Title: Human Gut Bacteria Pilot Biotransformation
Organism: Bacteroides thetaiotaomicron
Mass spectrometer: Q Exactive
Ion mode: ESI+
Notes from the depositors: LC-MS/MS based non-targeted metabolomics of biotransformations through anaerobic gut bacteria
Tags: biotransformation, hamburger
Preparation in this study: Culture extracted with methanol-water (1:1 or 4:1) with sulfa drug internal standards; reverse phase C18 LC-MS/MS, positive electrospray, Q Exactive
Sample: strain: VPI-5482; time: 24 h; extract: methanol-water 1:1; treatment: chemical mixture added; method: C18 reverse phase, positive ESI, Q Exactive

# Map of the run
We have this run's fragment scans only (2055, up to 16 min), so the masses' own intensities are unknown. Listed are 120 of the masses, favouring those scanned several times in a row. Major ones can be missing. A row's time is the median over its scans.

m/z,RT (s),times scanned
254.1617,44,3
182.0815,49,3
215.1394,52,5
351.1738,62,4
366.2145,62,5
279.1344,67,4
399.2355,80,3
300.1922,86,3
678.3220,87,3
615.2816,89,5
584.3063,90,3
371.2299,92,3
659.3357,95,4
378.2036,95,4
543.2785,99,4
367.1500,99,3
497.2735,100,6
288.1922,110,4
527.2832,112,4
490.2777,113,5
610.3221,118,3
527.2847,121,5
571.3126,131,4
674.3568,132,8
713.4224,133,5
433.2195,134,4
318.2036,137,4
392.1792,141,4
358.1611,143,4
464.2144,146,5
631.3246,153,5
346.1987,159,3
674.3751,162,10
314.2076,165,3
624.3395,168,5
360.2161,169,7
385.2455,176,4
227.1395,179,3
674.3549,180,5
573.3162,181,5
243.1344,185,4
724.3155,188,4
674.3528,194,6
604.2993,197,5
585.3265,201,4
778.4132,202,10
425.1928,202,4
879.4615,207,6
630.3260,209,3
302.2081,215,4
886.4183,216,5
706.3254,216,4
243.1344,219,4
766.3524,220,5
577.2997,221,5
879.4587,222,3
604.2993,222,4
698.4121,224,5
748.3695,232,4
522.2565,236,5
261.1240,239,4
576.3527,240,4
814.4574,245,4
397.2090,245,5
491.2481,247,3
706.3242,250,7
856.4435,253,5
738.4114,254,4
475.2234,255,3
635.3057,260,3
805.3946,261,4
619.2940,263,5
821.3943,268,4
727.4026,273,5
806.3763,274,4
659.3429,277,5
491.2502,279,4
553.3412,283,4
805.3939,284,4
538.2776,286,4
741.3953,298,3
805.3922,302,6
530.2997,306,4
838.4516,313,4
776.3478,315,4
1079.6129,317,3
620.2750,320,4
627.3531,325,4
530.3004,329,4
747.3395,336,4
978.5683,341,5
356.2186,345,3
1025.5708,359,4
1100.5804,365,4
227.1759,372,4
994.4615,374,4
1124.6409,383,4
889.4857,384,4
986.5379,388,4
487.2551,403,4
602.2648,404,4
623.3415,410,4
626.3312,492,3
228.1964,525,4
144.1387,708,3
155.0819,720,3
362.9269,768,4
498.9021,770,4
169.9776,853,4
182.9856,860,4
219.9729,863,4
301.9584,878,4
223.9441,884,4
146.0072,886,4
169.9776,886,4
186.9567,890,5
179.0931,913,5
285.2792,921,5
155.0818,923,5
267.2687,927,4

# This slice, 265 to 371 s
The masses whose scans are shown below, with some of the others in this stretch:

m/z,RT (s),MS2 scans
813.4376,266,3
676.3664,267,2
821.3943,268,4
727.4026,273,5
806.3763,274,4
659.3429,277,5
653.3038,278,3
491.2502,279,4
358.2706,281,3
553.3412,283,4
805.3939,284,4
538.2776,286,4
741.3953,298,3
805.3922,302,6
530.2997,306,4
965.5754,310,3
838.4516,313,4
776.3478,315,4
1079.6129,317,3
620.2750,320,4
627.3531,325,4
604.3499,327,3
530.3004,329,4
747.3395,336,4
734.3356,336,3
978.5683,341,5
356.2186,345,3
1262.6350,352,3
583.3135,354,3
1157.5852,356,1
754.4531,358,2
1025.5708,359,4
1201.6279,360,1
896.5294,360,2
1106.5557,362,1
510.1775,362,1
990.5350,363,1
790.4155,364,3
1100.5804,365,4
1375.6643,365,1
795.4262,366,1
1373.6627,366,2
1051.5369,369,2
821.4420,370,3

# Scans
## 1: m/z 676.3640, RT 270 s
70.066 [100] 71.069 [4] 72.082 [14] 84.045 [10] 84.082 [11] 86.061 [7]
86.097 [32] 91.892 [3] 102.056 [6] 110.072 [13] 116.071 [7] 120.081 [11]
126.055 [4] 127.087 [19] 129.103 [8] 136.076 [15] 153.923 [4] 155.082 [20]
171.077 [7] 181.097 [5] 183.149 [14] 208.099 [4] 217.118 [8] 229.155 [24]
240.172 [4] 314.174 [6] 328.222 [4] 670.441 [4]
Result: Ion formula probably C32H50N7O9+. Confidence 0.70.
Fragment ions:
  70.066: C4H8N+
  72.082: C4H10N+
  84.045: C4H6NO+
  84.082: C5H10N+
  86.061: C4H8NO+
  86.097: C5H12N+
  102.056: C4H8NO2+
  110.072: C5H8N3+
  116.071: C5H10NO2+
  120.081: C8H10N+
  127.087: C6H11N2O+
  129.103: C6H13N2O+
  136.076: C8H10NO+
  155.082: C7H11N2O2+
  171.077: C7H11N2O3+
  181.097: C9H13N2O2+
  183.149: C10H19N2O+
  229.155: C11H21N2O3+
  314.174: C15H20N7O+

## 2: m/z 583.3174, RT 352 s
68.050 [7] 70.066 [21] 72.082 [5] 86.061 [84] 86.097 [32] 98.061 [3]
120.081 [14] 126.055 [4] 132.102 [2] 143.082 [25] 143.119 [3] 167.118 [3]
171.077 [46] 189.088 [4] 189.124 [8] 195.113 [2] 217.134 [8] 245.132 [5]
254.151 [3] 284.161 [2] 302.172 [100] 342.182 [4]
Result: Low-mass fragments fit 171.077 C7H11N2O3+, 143.082 C6H11N2O2+, 120.081 C8H10N+, 86.097 C5H12N+, 86.061 C4H8NO+, 70.066 C4H8N+. Often a marker: 86.097 (leucine or isoleucine immonium), 70.066 (proline immonium); isomers are possible.

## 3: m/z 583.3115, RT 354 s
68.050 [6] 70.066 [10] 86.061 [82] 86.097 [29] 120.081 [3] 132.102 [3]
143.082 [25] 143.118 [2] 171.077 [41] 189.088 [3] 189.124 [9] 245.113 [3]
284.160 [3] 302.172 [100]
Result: Ion formula probably C26H43N6O9+. Confidence 0.80.
Fragment ions:
  68.050: C4H6N+
  70.066: C4H8N+
  86.061: C4H8NO+
  86.097: C5H12N+
  143.082: C6H11N2O2+
  171.077: C7H11N2O3+
  189.124: C8H17N2O3+
  302.172: C13H24N3O5+

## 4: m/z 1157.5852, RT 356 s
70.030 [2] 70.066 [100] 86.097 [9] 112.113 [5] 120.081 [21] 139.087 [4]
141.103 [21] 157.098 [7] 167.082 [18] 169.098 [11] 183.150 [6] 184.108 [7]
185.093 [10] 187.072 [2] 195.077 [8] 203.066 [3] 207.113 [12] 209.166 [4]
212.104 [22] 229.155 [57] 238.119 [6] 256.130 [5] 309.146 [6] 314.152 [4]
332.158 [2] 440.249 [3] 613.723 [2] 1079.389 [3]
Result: Ion formula probably C53H81N12O17+. Confidence 0.63.
Fragment ions:
  70.066: C4H8N+
  86.097: C5H12N+
  112.113: C7H14N+
  120.081: C8H10N+
  139.087: C7H11N2O+
  141.103: C7H13N2O+
  157.098: C7H13N2O2+
  167.082: C8H11N2O2+
  169.098: C8H13N2O2+
  183.150: C10H19N2O+
  184.108: C8H14N3O2+
  185.093: C8H13N2O3+
  195.077: C9H11N2O3+
  207.113: C11H15N2O2+
  212.104: C9H14N3O3+
  229.155: C11H21N2O3+
  238.119: C11H16N3O3+
  256.130: C11H18N3O4+
  314.152: C17H20N3O3+

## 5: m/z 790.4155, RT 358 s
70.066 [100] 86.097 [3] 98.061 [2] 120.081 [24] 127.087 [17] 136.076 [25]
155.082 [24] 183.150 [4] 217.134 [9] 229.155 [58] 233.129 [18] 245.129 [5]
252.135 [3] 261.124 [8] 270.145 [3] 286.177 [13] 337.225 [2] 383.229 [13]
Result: [M+H]+ of C41H55N7O9; a weak lead is CCC(C)C(NC(=O)C1CCCN1C(=O)CNC(=O)C1CCCN1C(=O)C(Cc1ccccc1)NC(=O)C1CCCN1C(=O)C(N)Cc1ccc(O)cc1)C(=O)O or something close to it. Confidence 0.70.
Fragment ions:
  70.066: C4H8N+
  120.081: C8H10N+
  127.087: C6H11N2O+
  136.076: C8H10NO+
  155.082: C7H11N2O2+
  183.150: C10H19N2O+
  217.134: C13H17N2O+
  229.155: C11H21N2O3+
  233.129: C13H17N2O2+
  245.129: C14H17N2O2+
  261.124: C14H17N2O3+
  286.177: C13H24N3O4+

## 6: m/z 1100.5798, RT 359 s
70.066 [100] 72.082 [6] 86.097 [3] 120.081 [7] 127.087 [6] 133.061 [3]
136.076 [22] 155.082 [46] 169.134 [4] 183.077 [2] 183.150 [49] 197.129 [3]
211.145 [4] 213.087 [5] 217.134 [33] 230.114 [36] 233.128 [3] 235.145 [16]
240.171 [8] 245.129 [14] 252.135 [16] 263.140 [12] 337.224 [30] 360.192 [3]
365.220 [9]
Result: [M+H]+ of C55H77N11O13; a weak lead is CCC(C)C(NC(=O)C1CCCN1C(=O)CNC(=O)C1CCCN1C(=O)C(Cc1ccccc1)NC(=O)C1CCCN1C(=O)C(Cc1ccc(O)cc1)NC(=O)C(N)C(C)C)C(=O)N1CCCC1C(=O)NC(CC(N)=O)C(=O)O or something close to it. Confidence 0.56. Likely class: Carboxylic acids and derivatives.
Fragment ions:
  70.066: C4H8N+
  72.082: C4H10N+
  120.081: C8H10N+
  127.087: C6H11N2O+
  136.076: C8H10NO+
  155.082: C7H11N2O2+
  183.150: C10H19N2O+
  213.087: C9H13N2O4+
  217.134: C13H17N2O+
  230.114: C9H16N3O4+
  235.145: C13H19N2O2+
  240.171: C12H22N3O2+
  245.129: C14H17N2O2+
  252.135: C12H18N3O3+
  263.140: C14H19N2O3+

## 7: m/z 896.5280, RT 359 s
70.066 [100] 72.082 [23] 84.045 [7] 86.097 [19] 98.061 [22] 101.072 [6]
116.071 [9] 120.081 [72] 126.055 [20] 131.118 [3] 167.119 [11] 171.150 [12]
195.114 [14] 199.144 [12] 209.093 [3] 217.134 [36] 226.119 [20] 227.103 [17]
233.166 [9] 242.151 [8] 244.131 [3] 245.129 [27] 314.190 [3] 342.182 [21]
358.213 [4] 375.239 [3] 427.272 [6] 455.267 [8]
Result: Ion formula probably C45H70N9O10+. Confidence 0.76. Likely class: Carboxylic acids and derivatives.
Fragment ions:
  70.066: C4H8N+
  72.082: C4H10N+
  84.045: C4H6NO+
  86.097: C5H12N+
  98.061: C5H8NO+
  101.072: C4H9N2O+
  116.071: C5H10NO2+
  120.081: C8H10N+
  126.055: C6H8NO2+
  167.119: C9H15N2O+
  171.150: C9H19N2O+
  195.114: C10H15N2O2+
  199.144: C10H19N2O2+
  217.134: C13H17N2O+
  226.119: C10H16N3O3+
  227.103: C10H15N2O4+
  233.166: C14H21N2O+
  242.151: C11H20N3O3+
  245.129: C14H17N2O2+
  342.182: C19H24N3O3+
  358.213: C20H28N3O3+
  427.272: C24H35N4O3+

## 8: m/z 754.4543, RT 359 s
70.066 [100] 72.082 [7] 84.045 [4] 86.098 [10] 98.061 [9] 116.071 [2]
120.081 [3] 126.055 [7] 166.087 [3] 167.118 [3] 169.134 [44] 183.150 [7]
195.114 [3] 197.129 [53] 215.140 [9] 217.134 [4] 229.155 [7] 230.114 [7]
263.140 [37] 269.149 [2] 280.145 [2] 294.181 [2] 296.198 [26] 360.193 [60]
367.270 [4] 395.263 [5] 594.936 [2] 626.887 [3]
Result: Ion formula probably C39H60N7O8+. This scan alone may not settle the call. Confidence 0.80.
Fragment ions:
  70.066: C4H8N+
  72.082: C4H10N+
  86.098: C5H12N+
  98.061: C5H8NO+
  126.055: C6H8NO2+
  169.134: C9H17N2O+
  183.150: C10H19N2O+
  197.129: C10H17N2O2+
  215.140: C10H19N2O3+
  229.155: C11H21N2O3+
  230.114: C9H16N3O4+
  263.140: C14H19N2O3+
  296.198: C15H26N3O3+
  360.193: C19H26N3O4+
  395.263: C15H35N6O6+

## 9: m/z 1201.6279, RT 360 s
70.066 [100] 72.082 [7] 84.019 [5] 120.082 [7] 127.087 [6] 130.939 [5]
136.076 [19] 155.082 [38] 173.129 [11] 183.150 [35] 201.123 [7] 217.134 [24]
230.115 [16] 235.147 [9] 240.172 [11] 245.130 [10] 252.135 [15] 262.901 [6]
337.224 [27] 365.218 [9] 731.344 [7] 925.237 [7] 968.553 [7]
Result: [M+H]+ of C59H84N12O15; a weak lead is CCC(C)C(NC(=O)C1CCCN1C(=O)CNC(=O)C1CCCN1C(=O)C(Cc1ccccc1)NC(=O)C1CCCN1C(=O)C(N)Cc1ccc(O)cc1)C(=O)N1CCCC1C(=O)NC(CC(N)=O)C(=O)NC(CO)C(=O)NC(CC(C)C)C(=O)O or something close to it. Confidence 0.52.
Fragment ions:
  70.066: C4H8N+
  72.082: C4H10N+
  120.082: C8H10N+
  127.087: C6H11N2O+
  136.076: C8H10NO+
  155.082: C7H11N2O2+
  173.129: C8H17N2O2+
  183.150: C10H19N2O+
  201.123: C9H17N2O3+
  217.134: C13H17N2O+
  240.172: C12H22N3O2+
  245.130: C14H17N2O2+
  252.135: C12H18N3O3+

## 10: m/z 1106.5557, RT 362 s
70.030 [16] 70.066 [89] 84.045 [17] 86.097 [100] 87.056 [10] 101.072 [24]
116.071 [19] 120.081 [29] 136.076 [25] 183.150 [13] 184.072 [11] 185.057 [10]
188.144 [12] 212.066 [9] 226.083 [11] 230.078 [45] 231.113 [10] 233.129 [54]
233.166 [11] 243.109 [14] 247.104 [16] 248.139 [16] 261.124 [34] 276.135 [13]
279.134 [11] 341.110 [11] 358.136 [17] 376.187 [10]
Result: Likely formula C53H75N11O15 ([M+H]+, ion C53H76N11O15+). Confidence 0.71.
Fragment ions:
  70.030: C3H4NO+
  70.066: C4H8N+
  84.045: C4H6NO+
  86.097: C5H12N+
  87.056: C3H7N2O+
  101.072: C4H9N2O+
  116.071: C5H10NO2+
  120.081: C8H10N+
  136.076: C8H10NO+
  183.150: C10H19N2O+
  184.072: C7H10N3O3+
  185.057: C7H9N2O4+
  188.144: C13H18N+
  226.083: C9H12N3O4+
  231.113: C13H15N2O2+
  233.129: C13H17N2O2+
  233.166: C14H21N2O+
  243.109: C9H15N4O4+
  247.104: C8H15N4O5+
  248.139: C13H18N3O2+
  261.124: C14H17N2O3+
  276.135: C14H18N3O3+
  279.134: C14H19N2O4+

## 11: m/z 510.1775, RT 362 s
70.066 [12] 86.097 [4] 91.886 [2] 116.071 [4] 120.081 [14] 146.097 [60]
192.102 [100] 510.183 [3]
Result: Formula candidates: C27H28NO9+, score 0.85. Assuming C27H28NO9+: assigned product ions: 192.102 C11H14NO2+, 146.097 C10H12N+, 120.081 C8H10N+, 86.097 C5H12N+, 70.066 C4H8N+.

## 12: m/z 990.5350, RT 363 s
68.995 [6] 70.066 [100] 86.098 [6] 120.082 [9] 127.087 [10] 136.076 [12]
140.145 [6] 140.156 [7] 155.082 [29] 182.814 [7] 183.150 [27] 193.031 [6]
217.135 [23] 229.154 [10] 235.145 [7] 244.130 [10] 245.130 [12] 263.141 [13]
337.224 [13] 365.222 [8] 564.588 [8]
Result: Likely formula C50H71N9O12 ([M+H]+, ion C50H72N9O12+). Confidence 0.88. Likely class: Carboxylic acids and derivatives.
Fragment ions:
  70.066: C4H8N+
  86.098: C5H12N+
  120.082: C8H10N+
  127.087: C6H11N2O+
  136.076: C8H10NO+
  140.145: C9H18N+
  155.082: C7H11N2O2+
  183.150: C10H19N2O+
  217.135: C13H17N2O+
  235.145: C13H19N2O2+
  244.130: C10H18N3O4+
  263.141: C14H19N2O3+
  365.222: C19H25N8+

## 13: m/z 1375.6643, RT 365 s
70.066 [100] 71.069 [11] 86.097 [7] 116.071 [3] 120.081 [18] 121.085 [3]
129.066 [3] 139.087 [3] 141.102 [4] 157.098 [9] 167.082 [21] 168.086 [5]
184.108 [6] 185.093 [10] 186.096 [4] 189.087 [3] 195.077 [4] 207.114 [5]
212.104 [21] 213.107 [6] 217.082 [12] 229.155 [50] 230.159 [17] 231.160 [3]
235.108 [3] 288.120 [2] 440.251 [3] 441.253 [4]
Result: Low-mass fragments fit 167.082 C8H11N2O2+, 157.098 C7H13N2O2+, 120.081 C8H10N+, 86.097 C5H12N+, 70.066 C4H8N+. Often a marker: 120.081 (phenylalanine immonium), 70.066 (proline immonium); isomers are possible.

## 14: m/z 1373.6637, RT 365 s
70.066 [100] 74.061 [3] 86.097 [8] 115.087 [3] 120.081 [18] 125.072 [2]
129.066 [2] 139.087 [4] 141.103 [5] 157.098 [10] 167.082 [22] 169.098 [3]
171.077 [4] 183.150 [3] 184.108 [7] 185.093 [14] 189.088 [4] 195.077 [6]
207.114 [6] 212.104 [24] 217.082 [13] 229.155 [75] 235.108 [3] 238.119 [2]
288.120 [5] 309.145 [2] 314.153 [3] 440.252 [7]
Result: Low-mass fragments fit 167.082 C8H11N2O2+, 157.098 C7H13N2O2+, 120.081 C8H10N+, 86.097 C5H12N+, 70.066 C4H8N+. Often a marker: 120.081 (phenylalanine immonium), 70.066 (proline immonium); isomers are possible.

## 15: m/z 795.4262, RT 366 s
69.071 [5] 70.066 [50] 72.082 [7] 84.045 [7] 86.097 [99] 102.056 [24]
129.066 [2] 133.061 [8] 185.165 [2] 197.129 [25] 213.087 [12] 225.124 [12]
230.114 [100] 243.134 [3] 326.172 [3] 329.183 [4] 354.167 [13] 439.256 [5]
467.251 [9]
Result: Likely formula C36H58N8O12 ([M+H]+, ion C36H59N8O12+). Confidence 0.89.
Fragment ions:
  69.071: C5H9+
  70.066: C4H8N+
  72.082: C4H10N+
  84.045: C4H6NO+
  86.097: C5H12N+
  102.056: C4H8NO2+
  133.061: C4H9N2O3+
  197.129: C10H17N2O2+
  213.087: C9H13N2O4+
  225.124: C11H17N2O3+
  230.114: C9H16N3O4+
  354.167: C16H24N3O6+

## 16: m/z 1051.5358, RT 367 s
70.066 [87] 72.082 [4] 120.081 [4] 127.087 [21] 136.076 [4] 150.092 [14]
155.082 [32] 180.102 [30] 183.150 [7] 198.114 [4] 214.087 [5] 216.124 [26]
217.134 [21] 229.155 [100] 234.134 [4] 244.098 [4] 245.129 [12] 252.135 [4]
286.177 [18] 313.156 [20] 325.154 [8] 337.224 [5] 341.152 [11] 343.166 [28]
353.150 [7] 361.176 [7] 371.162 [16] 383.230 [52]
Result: Ion formula probably C52H75N8O15+. Confidence 0.81. Likely class: Carboxylic acids and derivatives.
Fragment ions:
  70.066: C4H8N+
  72.082: C4H10N+
  120.081: C8H10N+
  127.087: C6H11N2O+
  150.092: C9H12NO+
  155.082: C7H11N2O2+
  180.102: C10H14NO2+
  183.150: C10H19N2O+
  214.087: C13H12NO2+
  216.124: C10H18NO4+
  217.134: C13H17N2O+
  229.155: C11H21N2O3+
  234.134: C10H20NO5+
  244.098: C14H14NO3+
  245.129: C14H17N2O2+
  286.177: C13H24N3O4+
  313.156: C18H21N2O3+
  343.166: C19H23N2O4+
  353.150: C20H21N2O4+

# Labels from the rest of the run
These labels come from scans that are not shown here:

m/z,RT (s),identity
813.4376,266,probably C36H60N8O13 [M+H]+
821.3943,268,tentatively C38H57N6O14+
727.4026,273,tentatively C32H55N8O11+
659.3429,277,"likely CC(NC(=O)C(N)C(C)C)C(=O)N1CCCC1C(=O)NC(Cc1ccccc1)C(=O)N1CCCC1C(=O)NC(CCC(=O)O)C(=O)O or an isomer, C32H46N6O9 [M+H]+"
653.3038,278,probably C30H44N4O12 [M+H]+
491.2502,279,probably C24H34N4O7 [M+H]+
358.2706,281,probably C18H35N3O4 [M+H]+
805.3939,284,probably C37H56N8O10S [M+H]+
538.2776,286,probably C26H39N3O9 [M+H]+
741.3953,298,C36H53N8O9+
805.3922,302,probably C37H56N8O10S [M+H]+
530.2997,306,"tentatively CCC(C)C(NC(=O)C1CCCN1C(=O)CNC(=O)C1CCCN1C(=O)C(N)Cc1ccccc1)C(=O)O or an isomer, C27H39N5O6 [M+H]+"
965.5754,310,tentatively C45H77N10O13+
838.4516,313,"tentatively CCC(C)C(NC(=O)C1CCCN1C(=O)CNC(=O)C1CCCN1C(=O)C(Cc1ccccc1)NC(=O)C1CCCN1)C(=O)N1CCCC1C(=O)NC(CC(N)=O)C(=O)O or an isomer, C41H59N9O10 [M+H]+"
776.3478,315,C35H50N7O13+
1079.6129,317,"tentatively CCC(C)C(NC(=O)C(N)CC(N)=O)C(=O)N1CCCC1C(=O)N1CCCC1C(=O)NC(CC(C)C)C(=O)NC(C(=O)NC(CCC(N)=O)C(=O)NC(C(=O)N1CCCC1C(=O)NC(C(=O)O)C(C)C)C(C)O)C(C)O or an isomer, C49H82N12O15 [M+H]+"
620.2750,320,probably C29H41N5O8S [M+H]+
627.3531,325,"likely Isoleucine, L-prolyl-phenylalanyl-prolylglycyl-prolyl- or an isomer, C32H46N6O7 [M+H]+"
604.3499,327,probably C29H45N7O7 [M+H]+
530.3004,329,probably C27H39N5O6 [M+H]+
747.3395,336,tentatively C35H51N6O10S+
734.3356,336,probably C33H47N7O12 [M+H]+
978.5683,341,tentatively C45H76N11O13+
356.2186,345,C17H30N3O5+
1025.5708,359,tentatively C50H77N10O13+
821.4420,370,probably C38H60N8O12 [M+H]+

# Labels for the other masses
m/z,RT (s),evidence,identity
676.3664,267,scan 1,tentatively C32H50N7O9+
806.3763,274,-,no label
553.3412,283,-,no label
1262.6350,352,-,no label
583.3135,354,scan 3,tentatively C26H43N6O9+
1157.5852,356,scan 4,tentatively C53H81N12O17+
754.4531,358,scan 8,tentatively C39H60N7O8+
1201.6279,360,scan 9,"tentatively CCC(C)C(NC(=O)C1CCCN1C(=O)CNC(=O)C1CCCN1C(=O)C(Cc1ccccc1)NC(=O)C1CCCN1C(=O)C(N)Cc1ccc(O)cc1)C(=O)N1CCCC1C(=O)NC(CC(N)=O)C(=O)NC(CO)C(=O)NC(CC(C)C)C(=O)O or an isomer, C59H84N12O15 [M+H]+"
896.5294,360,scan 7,tentatively C45H70N9O10+
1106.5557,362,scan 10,probably C53H75N11O15 [M+H]+
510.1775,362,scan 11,no label
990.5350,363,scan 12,probably C50H71N9O12 [M+H]+
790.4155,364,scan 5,"tentatively CCC(C)C(NC(=O)C1CCCN1C(=O)CNC(=O)C1CCCN1C(=O)C(Cc1ccccc1)NC(=O)C1CCCN1C(=O)C(N)Cc1ccc(O)cc1)C(=O)O or an isomer, C41H55N7O9 [M+H]+"
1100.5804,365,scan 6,"tentatively CCC(C)C(NC(=O)C1CCCN1C(=O)CNC(=O)C1CCCN1C(=O)C(Cc1ccccc1)NC(=O)C1CCCN1C(=O)C(Cc1ccc(O)cc1)NC(=O)C(N)C(C)C)C(=O)N1CCCC1C(=O)NC(CC(N)=O)C(=O)O or an isomer, C55H77N11O13 [M+H]+"
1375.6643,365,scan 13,no label
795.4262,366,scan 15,probably C36H58N8O12 [M+H]+
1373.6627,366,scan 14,no label
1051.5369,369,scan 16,tentatively C52H75N8O15+